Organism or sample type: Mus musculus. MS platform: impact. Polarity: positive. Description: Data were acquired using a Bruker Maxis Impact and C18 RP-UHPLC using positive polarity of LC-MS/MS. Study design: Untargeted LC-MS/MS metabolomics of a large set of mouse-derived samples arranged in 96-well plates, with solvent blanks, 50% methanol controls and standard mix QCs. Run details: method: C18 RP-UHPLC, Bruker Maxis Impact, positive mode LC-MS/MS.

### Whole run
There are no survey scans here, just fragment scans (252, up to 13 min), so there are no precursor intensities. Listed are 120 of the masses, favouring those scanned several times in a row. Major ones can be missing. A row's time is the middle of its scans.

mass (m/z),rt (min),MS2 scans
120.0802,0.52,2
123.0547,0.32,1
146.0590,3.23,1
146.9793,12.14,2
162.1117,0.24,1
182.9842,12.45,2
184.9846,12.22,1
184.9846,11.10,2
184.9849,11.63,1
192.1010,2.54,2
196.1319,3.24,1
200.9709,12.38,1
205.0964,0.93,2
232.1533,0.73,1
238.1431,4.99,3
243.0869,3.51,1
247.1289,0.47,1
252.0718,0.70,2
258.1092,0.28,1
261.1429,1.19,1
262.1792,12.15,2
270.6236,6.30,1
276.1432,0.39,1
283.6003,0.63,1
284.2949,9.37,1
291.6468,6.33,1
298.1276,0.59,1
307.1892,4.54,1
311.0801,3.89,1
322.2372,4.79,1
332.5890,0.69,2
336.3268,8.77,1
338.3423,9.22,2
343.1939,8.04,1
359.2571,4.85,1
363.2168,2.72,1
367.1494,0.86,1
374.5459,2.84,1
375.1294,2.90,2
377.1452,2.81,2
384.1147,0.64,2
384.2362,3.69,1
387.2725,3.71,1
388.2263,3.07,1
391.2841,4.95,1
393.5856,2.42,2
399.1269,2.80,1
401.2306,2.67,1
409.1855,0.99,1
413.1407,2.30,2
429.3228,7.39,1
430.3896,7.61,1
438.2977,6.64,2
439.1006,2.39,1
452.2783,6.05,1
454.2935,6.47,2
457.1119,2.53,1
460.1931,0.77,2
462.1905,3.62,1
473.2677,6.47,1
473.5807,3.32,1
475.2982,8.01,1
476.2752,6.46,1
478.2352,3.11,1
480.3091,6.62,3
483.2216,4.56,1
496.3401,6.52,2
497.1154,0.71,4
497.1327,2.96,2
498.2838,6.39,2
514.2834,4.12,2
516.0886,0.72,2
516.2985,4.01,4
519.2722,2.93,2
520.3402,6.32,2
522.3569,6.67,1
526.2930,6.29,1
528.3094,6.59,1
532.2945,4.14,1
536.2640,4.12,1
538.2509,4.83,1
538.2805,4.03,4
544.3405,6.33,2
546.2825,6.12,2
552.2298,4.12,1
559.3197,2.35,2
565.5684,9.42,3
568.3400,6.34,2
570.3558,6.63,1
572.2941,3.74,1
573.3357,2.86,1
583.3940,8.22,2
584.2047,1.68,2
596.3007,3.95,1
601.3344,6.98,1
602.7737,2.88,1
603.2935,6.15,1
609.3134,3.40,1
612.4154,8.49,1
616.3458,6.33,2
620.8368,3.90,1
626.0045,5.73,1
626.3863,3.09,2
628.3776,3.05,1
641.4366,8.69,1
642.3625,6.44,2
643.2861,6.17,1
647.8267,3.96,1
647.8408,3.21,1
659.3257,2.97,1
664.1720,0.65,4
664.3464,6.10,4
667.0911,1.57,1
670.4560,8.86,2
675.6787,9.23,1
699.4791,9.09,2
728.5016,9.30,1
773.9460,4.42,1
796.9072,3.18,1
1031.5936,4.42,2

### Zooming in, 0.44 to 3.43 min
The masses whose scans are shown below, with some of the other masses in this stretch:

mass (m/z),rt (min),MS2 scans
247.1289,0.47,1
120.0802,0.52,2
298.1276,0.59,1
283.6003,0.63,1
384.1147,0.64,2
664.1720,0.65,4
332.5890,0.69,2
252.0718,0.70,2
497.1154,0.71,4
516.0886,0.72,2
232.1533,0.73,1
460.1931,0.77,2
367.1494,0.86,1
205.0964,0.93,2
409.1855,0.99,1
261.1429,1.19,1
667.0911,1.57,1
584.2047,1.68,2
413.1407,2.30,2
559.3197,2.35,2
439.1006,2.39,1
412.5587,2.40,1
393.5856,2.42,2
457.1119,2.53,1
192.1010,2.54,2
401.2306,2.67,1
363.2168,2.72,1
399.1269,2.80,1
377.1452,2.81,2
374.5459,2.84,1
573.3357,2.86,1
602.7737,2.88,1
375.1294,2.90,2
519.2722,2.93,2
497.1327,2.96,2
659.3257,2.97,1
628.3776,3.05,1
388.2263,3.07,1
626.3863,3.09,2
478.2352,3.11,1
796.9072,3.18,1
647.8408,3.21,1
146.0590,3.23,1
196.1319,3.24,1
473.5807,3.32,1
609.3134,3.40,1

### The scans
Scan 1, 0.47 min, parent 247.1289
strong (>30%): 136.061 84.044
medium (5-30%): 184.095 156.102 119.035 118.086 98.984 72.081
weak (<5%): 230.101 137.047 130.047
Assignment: Ion C10H19N2O5+, likely [M+H]+ of C10H18N2O5; structure open. Likely class: Carboxylic acids and derivatives. This scan alone may not settle the call.
Possible structures for C10H18N2O5 [M+H]+ (probability): gamma-glutamylvaline, CC(C)C(NC(=O)CCC(N)C(=O)O)C(=O)O 40%; 2-amino-5-[[(1S)-1-carboxybutyl]amino]-5-oxopentanoic acid, CCCC(NC(=O)CCC(N)C(=O)O)C(=O)O 5%; something else 55%
Fragment ions: 230.101: C10H16NO5+ (NH3 lost); 184.095: C9H14NO3+ (CH5NO2 lost); 156.102: C8H14NO2+ (C2H5NO3 lost); 136.061: C4H10NO4+; 118.086: C5H12NO2+; 84.044: C4H6NO+; 72.081: C4H10N+

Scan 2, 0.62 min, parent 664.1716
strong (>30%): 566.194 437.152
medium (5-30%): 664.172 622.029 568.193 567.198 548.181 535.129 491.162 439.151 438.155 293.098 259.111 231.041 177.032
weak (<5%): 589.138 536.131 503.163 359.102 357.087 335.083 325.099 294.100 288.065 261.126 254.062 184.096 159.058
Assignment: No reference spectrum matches. No formula scored well. Losses from the precursor: H3PO4 to 566.194, C5H7NO3 to 535.129.

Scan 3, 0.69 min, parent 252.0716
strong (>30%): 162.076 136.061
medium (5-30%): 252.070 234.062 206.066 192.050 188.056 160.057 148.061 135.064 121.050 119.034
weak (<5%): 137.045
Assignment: [M+H]+ of C9H9N5O4, probably 2-(9H-purin-6-ylamino)butanedioic acid, O=C(O)CC(Nc1ncnc2[nH]cnc12)C(=O)O. Likely class: Carboxylic acids and derivatives.
Possible structures for C9H9N5O4 [M+H]+ (probability): 2-(9H-purin-6-ylamino)butanedioic acid, O=C(O)CC(Nc1ncnc2[nH]cnc12)C(=O)O 71%; something else 29%
Fragment ions: 252.070: C9H10N5O4+ (precursor); 234.062: C9H8N5O3+ (H2O lost); 206.066: C8H8N5O2+ (CH2O2 lost); 192.050: C7H6N5O2+ (piece *C(Nc1ncnc2[nH]cnc12)C(=O)O); 188.056: C8H6N5O+ (CH2O2 + H2O lost); 162.076: C7H8N5+ (C2H2O4 lost); 148.061: C6H6N5+; 137.045: C5H5N4O+

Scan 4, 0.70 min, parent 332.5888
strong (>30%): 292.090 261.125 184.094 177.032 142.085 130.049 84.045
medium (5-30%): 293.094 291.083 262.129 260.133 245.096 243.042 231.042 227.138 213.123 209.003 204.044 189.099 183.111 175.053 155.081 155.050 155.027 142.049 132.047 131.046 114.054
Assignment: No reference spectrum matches. No formula scored well. By mass alone: 114.054 C5H8NO2+, 84.045 C4H6NO+.

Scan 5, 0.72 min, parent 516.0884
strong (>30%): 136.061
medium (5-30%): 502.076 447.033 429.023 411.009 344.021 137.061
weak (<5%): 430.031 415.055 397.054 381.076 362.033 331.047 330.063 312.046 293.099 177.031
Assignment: Ion C14H24N5O12P2+, likely [M+H]+ of C14H23N5O12P2; structure open.
Possible structures for C14H23N5O12P2 [M+H]+ (probability): CC(O)C(O)COP(=O)(O)OP(=O)(O)OCC1OC(n2cnc3c(N)ncnc32)C(O)C1O 50%; something else 50%
Fragment ions: 411.009: C10H13N4O10P2+

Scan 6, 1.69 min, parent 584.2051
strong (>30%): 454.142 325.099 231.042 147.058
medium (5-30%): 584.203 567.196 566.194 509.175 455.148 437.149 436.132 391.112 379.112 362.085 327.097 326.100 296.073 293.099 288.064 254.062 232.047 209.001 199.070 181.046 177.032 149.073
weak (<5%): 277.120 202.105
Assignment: Best ion formula, uncertain: C21H38N5O10S2+.
Fragment ions: 584.203: C21H38N5O10S2+ (precursor); 566.194: C21H36N5O9S2+ (H2O lost); 509.175: C19H33N4O8S2+ (C2H5NO2 lost); 209.001: C8H5N2O3S+; 199.070: C8H11N2O4+; 149.073: C5H13N2OS+; 147.058: C5H11N2OS+

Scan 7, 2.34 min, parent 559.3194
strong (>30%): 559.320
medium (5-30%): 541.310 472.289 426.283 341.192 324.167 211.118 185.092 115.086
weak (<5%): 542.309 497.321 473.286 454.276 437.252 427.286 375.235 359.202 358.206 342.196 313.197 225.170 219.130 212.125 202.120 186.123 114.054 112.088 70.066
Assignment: Ion C23H43N8O8+, likely [M+H]+ of C23H42N8O8; structure open.
Fragment ions: 559.320: C23H43N8O8+ (precursor); 541.310: C23H41N8O7+ (H2O lost); 497.321: C22H41N8O5+ (CH2O3 lost); 454.276: C20H36N7O5+; 437.252: C20H33N6O5+; 359.202: C14H27N6O5+; 324.167: C14H22N5O4+; 225.170: C11H21N4O+; 186.123: C8H16N3O2+; 185.092: C8H13N2O3+; 115.086: C5H11N2O+; 114.054: C5H8NO2+; 70.066: C4H8N+

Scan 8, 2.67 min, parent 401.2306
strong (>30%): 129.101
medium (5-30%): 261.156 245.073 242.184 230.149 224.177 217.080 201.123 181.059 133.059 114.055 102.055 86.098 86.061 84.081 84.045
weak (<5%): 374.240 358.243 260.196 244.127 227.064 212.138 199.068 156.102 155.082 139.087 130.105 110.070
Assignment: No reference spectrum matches. No formula scored well. By mass alone: 114.055 C5H8NO2+, 102.055 C4H8NO2+, 86.061 C4H8NO+, 84.081 C5H10N+, 84.045 C4H6NO+.

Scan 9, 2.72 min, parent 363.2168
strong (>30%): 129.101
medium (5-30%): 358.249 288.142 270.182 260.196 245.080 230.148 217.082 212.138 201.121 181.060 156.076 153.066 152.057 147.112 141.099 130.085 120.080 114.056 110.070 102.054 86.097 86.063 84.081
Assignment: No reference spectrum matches. No formula scored well. By mass alone: 147.112 C6H15N2O2+, 114.056 C5H8NO2+, 102.054 C4H8NO2+, 86.097 C5H12N+, 84.081 C5H10N+.

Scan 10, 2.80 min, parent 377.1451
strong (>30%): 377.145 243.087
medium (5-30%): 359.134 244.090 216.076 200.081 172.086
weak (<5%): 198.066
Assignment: Putatively Riboflavin (C17H20N4O6, [M+H]+): Cc1cc2nc3c(=O)[nH]c(=O)nc-3n(CC(O)C(O)C(O)CO)c2cc1C. Compound class: Organoheterocyclic compounds > Pteridines and derivatives.
Fragment ions: 377.145: C17H21N4O6+ (precursor); 359.134: C17H19N4O5+ (H2O lost); 200.081: C11H10N3O+; 198.066: C11H8N3O+; 172.086: C10H10N3+

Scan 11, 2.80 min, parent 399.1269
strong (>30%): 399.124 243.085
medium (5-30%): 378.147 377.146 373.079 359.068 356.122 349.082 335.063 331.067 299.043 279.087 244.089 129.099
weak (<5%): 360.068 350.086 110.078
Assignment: Comes out with scan 10, and together they fit one molecule, C17H20N4O6, as [M+H]+ there and [M+Na]+ here. [M+Na]+ of C17H20N4O6, probably Riboflavin, Cc1cc2nc3c(=O)[nH]c(=O)nc-3n(CC(O)C(O)C(O)CO)c2cc1C.

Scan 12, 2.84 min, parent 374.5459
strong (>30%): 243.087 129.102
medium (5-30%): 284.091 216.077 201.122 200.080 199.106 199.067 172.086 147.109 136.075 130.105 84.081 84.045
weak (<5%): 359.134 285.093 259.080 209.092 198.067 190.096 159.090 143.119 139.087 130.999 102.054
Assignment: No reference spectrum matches. No formula scored well. By mass alone: 84.081 C5H10N+, 84.045 C4H6NO+.

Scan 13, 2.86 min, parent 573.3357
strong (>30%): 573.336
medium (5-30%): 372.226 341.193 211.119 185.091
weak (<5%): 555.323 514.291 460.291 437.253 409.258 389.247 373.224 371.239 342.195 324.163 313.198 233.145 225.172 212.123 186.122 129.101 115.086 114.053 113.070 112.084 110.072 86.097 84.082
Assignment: Ion C24H45N8O8+, likely [M+H]+ of C24H44N8O8; structure open.
Fragment ions: 573.336: C24H45N8O8+ (precursor); 555.323: C24H43N8O7+ (H2O lost); 372.226: C21H30N3O3+; 211.119: C9H15N4O2+; 185.091: C8H13N2O3+; 129.101: C6H13N2O+; 115.086: C5H11N2O+; 113.070: C5H9N2O+; 86.097: C5H12N+; 84.082: C5H10N+

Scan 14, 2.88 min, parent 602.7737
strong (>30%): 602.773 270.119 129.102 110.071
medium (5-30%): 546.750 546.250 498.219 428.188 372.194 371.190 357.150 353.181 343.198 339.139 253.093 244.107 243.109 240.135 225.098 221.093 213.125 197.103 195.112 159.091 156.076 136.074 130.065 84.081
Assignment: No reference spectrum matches. No formula scored well. By mass alone: 130.065 C9H8N+, 84.081 C5H10N+.

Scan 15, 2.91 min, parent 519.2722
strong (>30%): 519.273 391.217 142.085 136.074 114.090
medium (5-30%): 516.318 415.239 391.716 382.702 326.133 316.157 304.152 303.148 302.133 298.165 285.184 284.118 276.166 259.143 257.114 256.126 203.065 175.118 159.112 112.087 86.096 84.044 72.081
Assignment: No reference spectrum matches. No formula scored well. By mass alone: 86.096 C5H12N+, 84.044 C4H6NO+, 72.081 C4H10N+.

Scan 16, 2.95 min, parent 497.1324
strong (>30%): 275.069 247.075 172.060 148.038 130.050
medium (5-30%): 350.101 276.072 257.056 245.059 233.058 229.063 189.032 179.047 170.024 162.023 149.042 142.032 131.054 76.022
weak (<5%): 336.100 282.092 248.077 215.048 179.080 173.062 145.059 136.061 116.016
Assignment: Ion C20H25N4O9S+, likely [M+H]+ of C20H24N4O9S; structure open. Likely class: Carboxylic acids and derivatives.
Possible structures for C20H24N4O9S [M+H]+ (probability): CC(=O)NC(CCC(=O)NC(CSC(=O)c1ccccc1NC=O)C(=O)NCC(=O)O)C(=O)O (in silico) 10%; something else 90%
Fragment ions: 350.101: C12H20N3O7S+; 179.047: C5H11N2O3S+; 172.060: C7H10NO4+; 148.038: C8H6NO2+; 142.032: C6H8NOS+; 130.050: C5H8NO3+; 76.022: C2H6NS+

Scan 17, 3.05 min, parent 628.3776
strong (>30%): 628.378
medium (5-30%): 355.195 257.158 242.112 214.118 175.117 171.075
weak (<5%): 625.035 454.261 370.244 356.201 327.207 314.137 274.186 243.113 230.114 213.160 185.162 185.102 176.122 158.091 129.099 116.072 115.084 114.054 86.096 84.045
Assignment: Ion C27H50N9O8+, likely [M+H]+ of C27H49N9O8; structure open.
Fragment ions: 628.378: C27H50N9O8+ (precursor); 355.195: C16H27N4O5+; 274.186: C11H24N5O3+; 214.118: C9H16N3O3+; 213.160: C11H21N2O2+; 185.102: C7H13N4O2+; 171.075: C7H11N2O3+; 158.091: C6H12N3O2+; 114.054: C5H8NO2+; 86.096: C5H12N+; 84.045: C4H6NO+

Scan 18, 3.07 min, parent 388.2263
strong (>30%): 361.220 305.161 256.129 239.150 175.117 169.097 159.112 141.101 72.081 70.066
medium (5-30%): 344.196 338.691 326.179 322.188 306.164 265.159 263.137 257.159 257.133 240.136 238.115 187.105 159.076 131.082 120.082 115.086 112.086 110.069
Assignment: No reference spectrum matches. No formula scored well. By mass alone: 115.086 C5H11N2O+, 72.081 C4H10N+, 70.066 C4H8N+.

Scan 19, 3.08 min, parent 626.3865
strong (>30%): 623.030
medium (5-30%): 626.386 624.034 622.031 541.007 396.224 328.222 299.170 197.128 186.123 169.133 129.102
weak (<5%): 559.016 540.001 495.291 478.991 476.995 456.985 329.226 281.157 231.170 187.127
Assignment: Ion C29H52N7O8+, likely [M+H]+ of C29H51N7O8; structure open. Much of the strong signal is not assigned to this ion.

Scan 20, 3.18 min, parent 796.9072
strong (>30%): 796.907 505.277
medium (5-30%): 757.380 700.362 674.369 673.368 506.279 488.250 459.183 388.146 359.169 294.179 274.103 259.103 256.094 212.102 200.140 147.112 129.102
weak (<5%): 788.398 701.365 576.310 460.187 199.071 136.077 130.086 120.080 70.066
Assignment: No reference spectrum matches. No formula scored well. By mass alone: 120.080 C8H10N+.

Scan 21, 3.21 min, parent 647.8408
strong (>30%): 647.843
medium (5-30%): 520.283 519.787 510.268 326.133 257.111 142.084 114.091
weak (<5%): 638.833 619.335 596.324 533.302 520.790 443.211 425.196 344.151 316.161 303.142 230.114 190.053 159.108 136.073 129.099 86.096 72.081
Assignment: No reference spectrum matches. No formula scored well. By mass alone: 86.096 C5H12N+, 72.081 C4H10N+.

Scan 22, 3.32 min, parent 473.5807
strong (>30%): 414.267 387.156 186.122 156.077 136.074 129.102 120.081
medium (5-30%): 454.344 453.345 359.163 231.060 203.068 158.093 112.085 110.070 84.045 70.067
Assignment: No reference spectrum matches. No formula scored well. By mass alone: 120.081 C8H10N+, 84.045 C4H6NO+.

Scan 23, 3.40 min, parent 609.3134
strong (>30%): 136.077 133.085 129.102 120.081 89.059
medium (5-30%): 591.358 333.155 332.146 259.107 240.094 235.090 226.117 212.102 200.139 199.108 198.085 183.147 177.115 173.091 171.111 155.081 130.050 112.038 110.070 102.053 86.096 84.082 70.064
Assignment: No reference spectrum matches. No formula scored well. By mass alone: 120.081 C8H10N+, 102.053 C4H8NO2+, 89.059 C4H9O2+, 86.096 C5H12N+, 70.064 C4H8N+.

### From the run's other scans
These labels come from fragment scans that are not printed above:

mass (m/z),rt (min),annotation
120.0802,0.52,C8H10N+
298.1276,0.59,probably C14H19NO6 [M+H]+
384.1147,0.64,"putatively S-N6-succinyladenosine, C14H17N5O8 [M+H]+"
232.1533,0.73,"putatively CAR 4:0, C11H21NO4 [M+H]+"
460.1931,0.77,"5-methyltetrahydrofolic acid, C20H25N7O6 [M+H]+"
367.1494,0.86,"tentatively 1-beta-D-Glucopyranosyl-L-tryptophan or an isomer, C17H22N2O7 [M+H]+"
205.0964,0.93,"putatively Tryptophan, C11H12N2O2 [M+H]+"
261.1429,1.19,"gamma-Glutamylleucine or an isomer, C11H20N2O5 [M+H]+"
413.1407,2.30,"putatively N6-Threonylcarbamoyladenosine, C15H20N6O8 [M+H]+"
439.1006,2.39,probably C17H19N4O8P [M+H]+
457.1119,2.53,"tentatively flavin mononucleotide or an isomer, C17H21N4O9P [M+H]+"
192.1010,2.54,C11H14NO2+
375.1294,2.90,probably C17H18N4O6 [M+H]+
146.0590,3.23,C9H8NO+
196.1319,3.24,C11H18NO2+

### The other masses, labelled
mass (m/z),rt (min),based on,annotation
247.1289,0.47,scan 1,probably C10H18N2O5 [M+H]+
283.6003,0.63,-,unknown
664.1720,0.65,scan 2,unknown
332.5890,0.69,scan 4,unknown
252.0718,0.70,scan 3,"likely 2-(9H-purin-6-ylamino)butanedioic acid, C9H9N5O4 [M+H]+"
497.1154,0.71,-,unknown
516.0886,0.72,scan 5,probably C14H23N5O12P2 [M+H]+
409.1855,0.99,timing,probably [2M+H]+ of the molecule that gives 205.0964 (putatively Tryptophan)
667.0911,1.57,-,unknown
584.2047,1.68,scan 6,tentatively C21H38N5O10S2+
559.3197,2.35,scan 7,probably C23H42N8O8 [M+H]+
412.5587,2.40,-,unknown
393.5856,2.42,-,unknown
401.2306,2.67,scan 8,unknown
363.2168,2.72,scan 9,unknown
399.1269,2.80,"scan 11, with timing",probably [M+Na]+ of the molecule that gives 377.1452 (putatively Riboflavin)
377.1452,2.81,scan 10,"putatively Riboflavin, C17H20N4O6 [M+H]+"
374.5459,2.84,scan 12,unknown
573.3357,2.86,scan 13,probably C24H44N8O8 [M+H]+
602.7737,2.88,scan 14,unknown
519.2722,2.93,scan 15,unknown
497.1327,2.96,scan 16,probably C20H24N4O9S [M+H]+
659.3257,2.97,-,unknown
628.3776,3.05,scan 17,probably C27H49N9O8 [M+H]+
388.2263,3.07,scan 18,unknown
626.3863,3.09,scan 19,probably C29H51N7O8 [M+H]+ (the spectrum may be mixed)
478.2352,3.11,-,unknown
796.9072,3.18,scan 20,unknown
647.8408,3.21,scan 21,unknown
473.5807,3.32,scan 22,unknown
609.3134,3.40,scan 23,unknown

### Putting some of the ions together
- At 0.93 min, 2 masses probably come from one molecule, putatively Tryptophan (C11H12N2O2): 205.0964 [M+H]+ and 409.1855 [2M+H]+.
- At 2.81 min, 2 masses probably come from one molecule, putatively Riboflavin (C17H20N4O6): 377.1452 [M+H]+ and 399.1269 [M+Na]+.